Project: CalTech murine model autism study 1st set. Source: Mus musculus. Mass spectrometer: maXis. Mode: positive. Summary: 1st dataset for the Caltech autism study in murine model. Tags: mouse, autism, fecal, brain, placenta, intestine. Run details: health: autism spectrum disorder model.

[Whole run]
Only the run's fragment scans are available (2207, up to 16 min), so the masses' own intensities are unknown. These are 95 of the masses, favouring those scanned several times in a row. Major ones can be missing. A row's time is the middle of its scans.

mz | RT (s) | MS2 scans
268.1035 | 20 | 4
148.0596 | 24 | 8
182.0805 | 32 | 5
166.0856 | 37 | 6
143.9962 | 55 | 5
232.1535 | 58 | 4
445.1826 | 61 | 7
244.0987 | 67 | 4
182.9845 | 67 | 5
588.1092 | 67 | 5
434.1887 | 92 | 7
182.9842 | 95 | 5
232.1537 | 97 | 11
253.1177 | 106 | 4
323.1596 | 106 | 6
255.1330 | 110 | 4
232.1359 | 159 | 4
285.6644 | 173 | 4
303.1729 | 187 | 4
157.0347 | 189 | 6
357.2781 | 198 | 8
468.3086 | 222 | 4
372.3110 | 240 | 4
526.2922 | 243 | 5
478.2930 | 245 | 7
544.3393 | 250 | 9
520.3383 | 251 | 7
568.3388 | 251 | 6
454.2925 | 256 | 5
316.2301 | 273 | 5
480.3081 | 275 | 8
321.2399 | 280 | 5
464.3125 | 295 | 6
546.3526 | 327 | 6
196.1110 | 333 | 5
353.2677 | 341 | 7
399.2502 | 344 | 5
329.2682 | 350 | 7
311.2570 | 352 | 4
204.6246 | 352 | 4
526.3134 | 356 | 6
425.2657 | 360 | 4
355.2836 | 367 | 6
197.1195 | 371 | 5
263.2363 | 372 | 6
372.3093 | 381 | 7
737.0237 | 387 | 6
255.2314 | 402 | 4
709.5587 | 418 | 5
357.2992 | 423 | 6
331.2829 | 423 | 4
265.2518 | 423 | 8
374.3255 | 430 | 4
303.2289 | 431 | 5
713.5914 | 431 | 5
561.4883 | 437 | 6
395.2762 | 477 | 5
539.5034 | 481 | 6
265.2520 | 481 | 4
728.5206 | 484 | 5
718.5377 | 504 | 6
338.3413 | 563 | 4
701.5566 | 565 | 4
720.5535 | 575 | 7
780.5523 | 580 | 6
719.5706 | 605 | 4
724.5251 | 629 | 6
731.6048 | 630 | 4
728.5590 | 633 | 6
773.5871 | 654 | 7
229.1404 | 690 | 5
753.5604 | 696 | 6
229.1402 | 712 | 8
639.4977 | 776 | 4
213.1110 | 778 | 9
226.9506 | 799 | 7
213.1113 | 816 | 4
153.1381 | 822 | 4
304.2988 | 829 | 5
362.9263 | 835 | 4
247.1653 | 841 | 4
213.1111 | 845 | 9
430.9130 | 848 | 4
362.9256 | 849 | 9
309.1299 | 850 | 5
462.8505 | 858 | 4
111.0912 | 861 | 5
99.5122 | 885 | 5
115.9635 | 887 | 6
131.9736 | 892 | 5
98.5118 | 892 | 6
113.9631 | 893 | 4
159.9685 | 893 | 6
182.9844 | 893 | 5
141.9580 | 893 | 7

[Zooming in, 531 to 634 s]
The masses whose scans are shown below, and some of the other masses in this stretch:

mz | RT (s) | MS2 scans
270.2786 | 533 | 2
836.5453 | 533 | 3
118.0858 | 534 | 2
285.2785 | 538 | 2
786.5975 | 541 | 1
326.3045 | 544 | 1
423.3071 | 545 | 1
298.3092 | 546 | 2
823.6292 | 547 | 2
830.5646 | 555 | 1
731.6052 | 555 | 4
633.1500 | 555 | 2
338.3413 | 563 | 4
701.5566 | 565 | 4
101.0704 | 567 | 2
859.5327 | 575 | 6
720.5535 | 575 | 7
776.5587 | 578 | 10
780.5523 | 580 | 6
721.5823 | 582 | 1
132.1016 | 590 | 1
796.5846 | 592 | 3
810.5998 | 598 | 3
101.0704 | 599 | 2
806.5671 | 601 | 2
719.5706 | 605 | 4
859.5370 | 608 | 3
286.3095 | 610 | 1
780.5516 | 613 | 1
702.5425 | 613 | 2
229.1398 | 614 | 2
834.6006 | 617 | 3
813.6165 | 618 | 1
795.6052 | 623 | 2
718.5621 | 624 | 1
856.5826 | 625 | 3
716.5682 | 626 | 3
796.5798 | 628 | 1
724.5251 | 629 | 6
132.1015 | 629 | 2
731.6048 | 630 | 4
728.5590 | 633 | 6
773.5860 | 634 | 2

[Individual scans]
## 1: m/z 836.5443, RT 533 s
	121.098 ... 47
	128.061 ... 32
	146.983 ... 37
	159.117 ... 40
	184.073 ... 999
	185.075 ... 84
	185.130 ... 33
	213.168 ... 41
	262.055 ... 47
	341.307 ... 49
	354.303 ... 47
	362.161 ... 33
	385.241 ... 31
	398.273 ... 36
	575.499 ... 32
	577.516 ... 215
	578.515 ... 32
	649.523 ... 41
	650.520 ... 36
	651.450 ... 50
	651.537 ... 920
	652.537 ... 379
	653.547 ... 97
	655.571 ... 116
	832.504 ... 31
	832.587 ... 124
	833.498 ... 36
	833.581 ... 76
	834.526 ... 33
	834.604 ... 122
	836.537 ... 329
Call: C46H79NO10P+; most likely C46H78NO10P as [M+H]+. No structure assigned.

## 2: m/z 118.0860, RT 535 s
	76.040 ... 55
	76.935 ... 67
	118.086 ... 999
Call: Best ion formula, uncertain: C5H12NO2+. A better scan would help confirm this.

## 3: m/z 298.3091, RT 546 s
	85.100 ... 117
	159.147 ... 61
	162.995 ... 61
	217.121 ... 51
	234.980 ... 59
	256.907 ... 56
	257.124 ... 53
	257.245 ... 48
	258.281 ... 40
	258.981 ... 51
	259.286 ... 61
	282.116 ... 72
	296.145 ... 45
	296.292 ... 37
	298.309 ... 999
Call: Ion formula C19H40NO+; adduct and structure open.

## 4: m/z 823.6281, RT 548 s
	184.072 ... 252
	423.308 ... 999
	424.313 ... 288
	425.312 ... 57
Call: Best ion formula, uncertain: C46H88NaO10+. Estimated probability 0.81.
Annotated peaks:
  m/z 425.312 C21H45O8+

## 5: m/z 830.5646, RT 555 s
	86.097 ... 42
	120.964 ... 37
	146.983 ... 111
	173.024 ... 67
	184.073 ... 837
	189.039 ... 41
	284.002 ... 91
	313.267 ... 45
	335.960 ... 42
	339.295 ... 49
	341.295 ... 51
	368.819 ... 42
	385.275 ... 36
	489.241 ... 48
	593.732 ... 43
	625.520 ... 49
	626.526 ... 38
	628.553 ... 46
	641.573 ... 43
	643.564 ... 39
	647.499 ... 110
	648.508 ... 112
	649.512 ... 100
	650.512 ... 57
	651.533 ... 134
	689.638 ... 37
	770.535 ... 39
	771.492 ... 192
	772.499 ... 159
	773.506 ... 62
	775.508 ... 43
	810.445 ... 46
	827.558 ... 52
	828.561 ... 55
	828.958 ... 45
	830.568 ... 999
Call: C48H81NO8P+; most likely C48H82NO9P as [M+H-H2O]+. No structure assigned. Estimated probability 0.75.
Annotated peaks:
  m/z 830.568 C48H81NO8P+ (precursor)
  m/z 773.506 C45H74O8P+ (loss of C3H7N)
  m/z 772.499 C45H73O8P+•
  m/z 771.492 C45H72O8P+ (loss of C3H9N)
  m/z 643.564 C42H75O4+
  m/z 489.241 C27H38O6P+
  m/z 184.073 C5H15NO4P+
  m/z 146.983 C4H4O4P+
  m/z 86.097 C5H12N+

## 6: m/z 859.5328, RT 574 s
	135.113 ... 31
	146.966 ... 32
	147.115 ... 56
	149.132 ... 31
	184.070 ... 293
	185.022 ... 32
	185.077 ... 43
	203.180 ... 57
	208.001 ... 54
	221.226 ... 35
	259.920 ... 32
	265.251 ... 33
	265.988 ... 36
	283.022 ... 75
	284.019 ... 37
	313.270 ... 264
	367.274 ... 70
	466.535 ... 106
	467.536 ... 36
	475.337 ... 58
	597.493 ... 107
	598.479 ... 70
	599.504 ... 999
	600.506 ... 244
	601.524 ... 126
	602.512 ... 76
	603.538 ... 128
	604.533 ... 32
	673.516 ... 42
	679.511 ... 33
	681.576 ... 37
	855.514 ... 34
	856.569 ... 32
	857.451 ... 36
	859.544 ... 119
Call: C45H80O13P+; most likely C45H79O13P as [M+H]+. No structure assigned. Estimated probability 0.81.
Annotated peaks:
  m/z 673.516 C38H74O7P+
  m/z 599.504 C39H67O4+
  m/z 475.337 C29H47O5+
  m/z 313.270 C19H37O3+

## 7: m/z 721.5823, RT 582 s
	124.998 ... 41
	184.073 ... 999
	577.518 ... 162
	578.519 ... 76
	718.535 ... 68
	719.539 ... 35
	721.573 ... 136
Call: C39H82N2O7P+; most likely C39H81N2O7P as [M+H]+. No structure assigned. A better scan would help confirm this. Estimated probability 0.77.
Annotated peaks:
  m/z 184.073 C5H15NO4P+

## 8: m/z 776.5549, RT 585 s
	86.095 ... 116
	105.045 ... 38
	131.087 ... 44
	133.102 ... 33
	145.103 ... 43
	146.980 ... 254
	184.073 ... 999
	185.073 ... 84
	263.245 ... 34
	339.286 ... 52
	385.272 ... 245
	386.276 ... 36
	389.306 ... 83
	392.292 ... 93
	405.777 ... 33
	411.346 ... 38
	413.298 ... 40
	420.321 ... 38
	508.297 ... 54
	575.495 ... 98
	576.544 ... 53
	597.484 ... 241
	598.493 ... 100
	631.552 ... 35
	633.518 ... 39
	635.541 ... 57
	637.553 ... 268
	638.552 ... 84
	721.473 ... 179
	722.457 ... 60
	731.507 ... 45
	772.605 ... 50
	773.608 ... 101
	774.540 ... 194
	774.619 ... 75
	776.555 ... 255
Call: Best ion formula, uncertain: C45H79NO7P+. A better scan would help confirm this. Estimated probability 0.73.
Annotated peaks:
  m/z 776.555 C45H79NO7P+ (precursor)
  m/z 637.553 C43H73O3+
  m/z 635.541 C43H71O3+
  m/z 339.286 C21H39O3+
  m/z 184.073 C5H15NO4P+
  m/z 86.095 C5H12N+

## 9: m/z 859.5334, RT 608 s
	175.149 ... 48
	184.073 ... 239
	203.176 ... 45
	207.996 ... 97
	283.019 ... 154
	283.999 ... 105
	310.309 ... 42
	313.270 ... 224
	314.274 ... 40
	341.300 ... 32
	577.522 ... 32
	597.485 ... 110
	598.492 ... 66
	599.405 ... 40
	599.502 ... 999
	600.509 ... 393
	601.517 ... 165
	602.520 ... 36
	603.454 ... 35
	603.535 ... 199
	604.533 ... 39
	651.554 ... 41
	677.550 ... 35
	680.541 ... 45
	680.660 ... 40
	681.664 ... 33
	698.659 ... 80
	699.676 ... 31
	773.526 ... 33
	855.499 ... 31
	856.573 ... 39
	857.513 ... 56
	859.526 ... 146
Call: C45H80O13P+; most likely C45H79O13P as [M+H]+. No structure assigned. Estimated probability 0.75.
Annotated peaks:
  m/z 859.526 C45H80O13P+ (precursor)
  m/z 651.554 C40H75O6+
  m/z 603.535 C39H71O4+
  m/z 601.517 C39H69O4+
  m/z 600.509 C39H68O4+•
  m/z 599.502 C39H67O4+
  m/z 599.405 C33H60O7P+
  m/z 313.270 C19H37O3+
  m/z 283.019 C8H12O9P+

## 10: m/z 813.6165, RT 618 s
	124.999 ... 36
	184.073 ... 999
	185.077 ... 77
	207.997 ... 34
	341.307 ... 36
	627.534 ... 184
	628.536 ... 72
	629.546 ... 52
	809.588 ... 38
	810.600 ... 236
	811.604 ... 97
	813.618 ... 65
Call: Likely the lipid PC 38:3 (C46H86NO8P, [M+H]+). What was isolated is the M+1 isotope of that ion. Estimated probability 0.85.

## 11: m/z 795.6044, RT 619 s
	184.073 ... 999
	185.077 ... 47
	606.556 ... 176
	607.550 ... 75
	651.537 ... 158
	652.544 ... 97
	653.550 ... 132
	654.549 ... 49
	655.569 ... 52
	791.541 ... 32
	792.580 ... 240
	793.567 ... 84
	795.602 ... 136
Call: Tentatively the lipid PC O-38:5 (C46H84NO7P, [M+H]+). What was isolated is the M+1 isotope of that ion. Estimated probability 0.61.

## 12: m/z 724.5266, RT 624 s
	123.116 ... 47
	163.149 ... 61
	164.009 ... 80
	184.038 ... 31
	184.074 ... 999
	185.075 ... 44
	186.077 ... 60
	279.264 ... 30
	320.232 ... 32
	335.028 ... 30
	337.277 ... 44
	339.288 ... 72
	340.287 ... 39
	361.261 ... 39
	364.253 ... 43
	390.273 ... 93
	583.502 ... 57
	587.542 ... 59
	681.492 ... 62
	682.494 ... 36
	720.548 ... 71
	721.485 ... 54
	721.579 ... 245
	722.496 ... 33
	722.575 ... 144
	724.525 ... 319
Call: Best ion formula, uncertain: C41H75NO7P+. Estimated probability 0.79.
Annotated peaks:
  m/z 724.525 C41H75NO7P+ (precursor)
  m/z 583.502 C39H67O3+
  m/z 390.273 C20H41NO4P+
  m/z 339.288 C21H39O3+
  m/z 184.074 C5H15NO4P+
  m/z 164.009 C4H7NO4P+
  m/z 123.116 C9H15+

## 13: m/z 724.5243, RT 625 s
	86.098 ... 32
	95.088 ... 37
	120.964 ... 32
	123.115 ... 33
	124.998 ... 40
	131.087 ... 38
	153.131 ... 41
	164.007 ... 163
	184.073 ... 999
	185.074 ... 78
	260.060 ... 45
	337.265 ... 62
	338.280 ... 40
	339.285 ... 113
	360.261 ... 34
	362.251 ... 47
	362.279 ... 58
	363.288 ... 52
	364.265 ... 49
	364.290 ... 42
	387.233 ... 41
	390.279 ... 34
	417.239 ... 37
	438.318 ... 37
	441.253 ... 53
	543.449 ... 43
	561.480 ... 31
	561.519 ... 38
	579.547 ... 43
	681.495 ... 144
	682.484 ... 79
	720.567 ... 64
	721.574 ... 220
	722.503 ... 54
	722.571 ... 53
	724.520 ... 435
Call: Best ion formula, uncertain: C41H75NO7P+. Estimated probability 0.83.
Annotated peaks:
  m/z 724.520 C41H75NO7P+ (precursor)
  m/z 543.449 C32H64O4P+
  m/z 387.233 C27H31O2+
  m/z 363.288 C23H39O3+
  m/z 362.279 C19H41NO3P+
  m/z 338.280 C17H41NO3P+
  m/z 184.073 C5H15NO4P+
  m/z 124.998 C2H6O4P+

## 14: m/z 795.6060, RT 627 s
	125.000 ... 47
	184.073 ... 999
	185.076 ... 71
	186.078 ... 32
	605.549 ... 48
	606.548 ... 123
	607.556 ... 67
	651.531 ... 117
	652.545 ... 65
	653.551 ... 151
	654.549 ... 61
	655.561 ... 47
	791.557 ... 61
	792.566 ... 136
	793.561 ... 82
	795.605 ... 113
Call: Likely the lipid PC O-38:5 (C46H84NO7P, [M+H]+). What was isolated is the M+1 isotope of that ion. Estimated probability 0.73.

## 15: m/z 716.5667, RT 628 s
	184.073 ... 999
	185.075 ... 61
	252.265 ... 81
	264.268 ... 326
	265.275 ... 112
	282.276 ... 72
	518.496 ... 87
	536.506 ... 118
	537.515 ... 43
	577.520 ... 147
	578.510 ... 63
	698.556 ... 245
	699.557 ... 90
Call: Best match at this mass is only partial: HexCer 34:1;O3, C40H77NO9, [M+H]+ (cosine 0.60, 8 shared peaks). Precursor loses H2O to 698.556, C6H12O6 to 536.506.

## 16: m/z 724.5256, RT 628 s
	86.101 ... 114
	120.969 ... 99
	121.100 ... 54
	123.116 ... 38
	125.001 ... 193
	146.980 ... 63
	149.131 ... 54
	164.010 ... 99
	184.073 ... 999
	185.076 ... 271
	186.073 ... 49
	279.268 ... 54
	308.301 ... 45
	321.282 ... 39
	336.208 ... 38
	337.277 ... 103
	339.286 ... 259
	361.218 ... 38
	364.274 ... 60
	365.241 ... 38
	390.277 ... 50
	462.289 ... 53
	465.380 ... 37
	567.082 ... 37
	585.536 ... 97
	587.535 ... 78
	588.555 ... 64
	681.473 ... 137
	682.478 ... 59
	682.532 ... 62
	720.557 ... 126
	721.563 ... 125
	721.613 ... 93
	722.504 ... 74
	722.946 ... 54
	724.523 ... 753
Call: C41H75NO7P+; most likely C41H74NO7P as [M+H]+. No structure assigned. Estimated probability 0.75.
Annotated peaks:
  m/z 724.523 C41H75NO7P+ (precursor)
  m/z 681.473 C38H68NO7P+•
  m/z 587.535 C39H71O3+
  m/z 339.286 C21H39O3+
  m/z 337.277 C24H35N+•
  m/z 279.268 C19H35O+
  m/z 184.073 C5H15NO4P+
  m/z 164.010 C4H7NO4P+
  m/z 121.100 C9H13+
  m/z 120.969 C2H2O4P+

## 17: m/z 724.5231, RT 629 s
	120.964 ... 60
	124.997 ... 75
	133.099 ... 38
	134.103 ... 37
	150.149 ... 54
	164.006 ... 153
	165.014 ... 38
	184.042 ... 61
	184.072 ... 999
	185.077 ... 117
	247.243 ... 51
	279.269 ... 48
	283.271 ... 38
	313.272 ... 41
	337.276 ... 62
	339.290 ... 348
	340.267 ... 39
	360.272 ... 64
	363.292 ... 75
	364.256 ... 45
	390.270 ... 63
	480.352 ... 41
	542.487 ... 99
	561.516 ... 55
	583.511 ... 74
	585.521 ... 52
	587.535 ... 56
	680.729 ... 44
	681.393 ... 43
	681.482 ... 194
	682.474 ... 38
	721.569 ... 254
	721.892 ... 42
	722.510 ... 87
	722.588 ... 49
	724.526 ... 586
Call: Best ion formula, uncertain: C41H75NO7P+. Estimated probability 0.65.
Annotated peaks:
  m/z 724.526 C41H75NO7P+ (precursor)
  m/z 681.482 C39H70O7P+ (loss of C2H5N)
  m/z 587.535 C39H71O3+
  m/z 585.521 C39H69O3+
  m/z 313.272 C19H37O3+
  m/z 247.243 C18H31+
  m/z 184.072 C5H15NO4P+

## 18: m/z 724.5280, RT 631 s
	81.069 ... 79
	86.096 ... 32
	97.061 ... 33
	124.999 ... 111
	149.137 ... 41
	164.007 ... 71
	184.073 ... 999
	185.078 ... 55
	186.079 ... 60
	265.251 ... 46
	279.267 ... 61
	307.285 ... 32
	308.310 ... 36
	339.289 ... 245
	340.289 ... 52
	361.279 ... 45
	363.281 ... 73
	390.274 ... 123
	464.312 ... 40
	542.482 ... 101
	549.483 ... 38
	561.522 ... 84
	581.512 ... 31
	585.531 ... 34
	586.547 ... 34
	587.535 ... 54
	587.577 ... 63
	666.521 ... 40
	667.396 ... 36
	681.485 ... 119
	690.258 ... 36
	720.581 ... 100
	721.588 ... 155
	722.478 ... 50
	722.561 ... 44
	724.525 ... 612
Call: Best ion formula, uncertain: C41H75NO7P+. Estimated probability 0.75.
Annotated peaks:
  m/z 724.525 C41H75NO7P+ (precursor)
  m/z 681.485 C39H70O7P+ (loss of C2H5N)
  m/z 587.577 C40H75O2+
  m/z 587.535 C39H71O3+
  m/z 561.522 C37H69O3+
  m/z 390.274 C20H41NO4P+
  m/z 339.289 C21H39O3+
  m/z 279.267 C19H35O+
  m/z 265.251 C18H33O+
  m/z 184.073 C5H15NO4P+
  m/z 124.999 C2H6O4P+
  m/z 81.069 C6H9+

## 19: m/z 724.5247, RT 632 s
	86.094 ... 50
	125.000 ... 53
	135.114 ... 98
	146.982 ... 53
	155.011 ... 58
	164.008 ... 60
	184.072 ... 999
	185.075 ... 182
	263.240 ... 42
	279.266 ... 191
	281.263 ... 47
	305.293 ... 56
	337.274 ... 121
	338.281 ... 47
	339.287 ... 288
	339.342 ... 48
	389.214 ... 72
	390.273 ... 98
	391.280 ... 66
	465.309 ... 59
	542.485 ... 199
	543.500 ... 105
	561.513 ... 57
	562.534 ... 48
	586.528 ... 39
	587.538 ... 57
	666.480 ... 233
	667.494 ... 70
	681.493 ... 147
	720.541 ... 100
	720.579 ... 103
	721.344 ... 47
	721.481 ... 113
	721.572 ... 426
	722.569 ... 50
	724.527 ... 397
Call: Best ion formula, uncertain: C41H75NO7P+.
Annotated peaks:
  m/z 724.527 C41H75NO7P+ (precursor)
  m/z 666.480 C38H69NO6P+ (loss of C3H6O)
  m/z 587.538 C39H71O3+
  m/z 562.534 C40H68N+
  m/z 465.309 C27H46O4P+
  m/z 390.273 C20H41NO4P+
  m/z 339.287 C21H39O3+
  m/z 337.274 C21H37O3+
  m/z 279.266 C19H35O+
  m/z 184.072 C5H15NO4P+
  m/z 125.000 C2H6O4P+

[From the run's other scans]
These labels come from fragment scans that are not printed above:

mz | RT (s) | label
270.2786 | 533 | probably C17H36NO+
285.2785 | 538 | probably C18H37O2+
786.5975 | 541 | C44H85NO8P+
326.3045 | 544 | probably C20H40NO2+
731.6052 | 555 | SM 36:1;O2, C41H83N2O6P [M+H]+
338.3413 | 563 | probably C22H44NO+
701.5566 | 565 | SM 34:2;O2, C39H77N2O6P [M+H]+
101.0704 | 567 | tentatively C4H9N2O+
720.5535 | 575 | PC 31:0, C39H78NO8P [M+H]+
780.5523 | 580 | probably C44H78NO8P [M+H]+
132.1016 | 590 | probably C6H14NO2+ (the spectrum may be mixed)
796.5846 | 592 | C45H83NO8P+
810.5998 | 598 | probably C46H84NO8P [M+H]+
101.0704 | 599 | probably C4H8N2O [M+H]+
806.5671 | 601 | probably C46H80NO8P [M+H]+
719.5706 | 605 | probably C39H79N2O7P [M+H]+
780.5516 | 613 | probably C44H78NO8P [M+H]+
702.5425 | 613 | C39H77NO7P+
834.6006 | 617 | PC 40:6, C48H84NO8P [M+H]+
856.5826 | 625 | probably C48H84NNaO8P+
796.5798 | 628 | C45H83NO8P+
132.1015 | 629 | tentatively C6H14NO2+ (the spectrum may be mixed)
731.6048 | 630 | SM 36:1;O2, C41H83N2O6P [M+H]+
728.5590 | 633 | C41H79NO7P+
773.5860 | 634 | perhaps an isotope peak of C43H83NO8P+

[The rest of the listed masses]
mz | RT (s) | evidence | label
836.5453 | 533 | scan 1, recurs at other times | probably C46H78NO10P [M+H]+ (perhaps background, or a peak's tail)
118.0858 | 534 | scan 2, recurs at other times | tentatively C5H12NO2+ (perhaps background, or a peak's tail)
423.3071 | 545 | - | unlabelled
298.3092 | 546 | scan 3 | probably C19H40NO+
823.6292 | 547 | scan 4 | tentatively C46H88NaO10+
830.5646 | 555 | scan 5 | probably C48H82NO9P [M+H-H2O]+
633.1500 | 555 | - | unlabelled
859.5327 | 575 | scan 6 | probably C45H79O13P [M+H]+
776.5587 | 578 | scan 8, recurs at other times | tentatively C45H79NO7P+ (perhaps background, or a peak's tail)
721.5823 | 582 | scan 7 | probably C39H81N2O7P [M+H]+
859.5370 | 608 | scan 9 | probably C45H79O13P [M+H]+
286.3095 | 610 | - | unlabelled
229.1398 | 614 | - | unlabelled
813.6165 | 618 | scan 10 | perhaps an isotope peak of C46H87NO8P+
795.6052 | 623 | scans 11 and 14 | perhaps an isotope peak of C46H85NO7P+
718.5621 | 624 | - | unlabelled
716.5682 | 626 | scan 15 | unlabelled
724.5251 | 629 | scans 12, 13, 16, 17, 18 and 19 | probably C41H74NO7P [M+H]+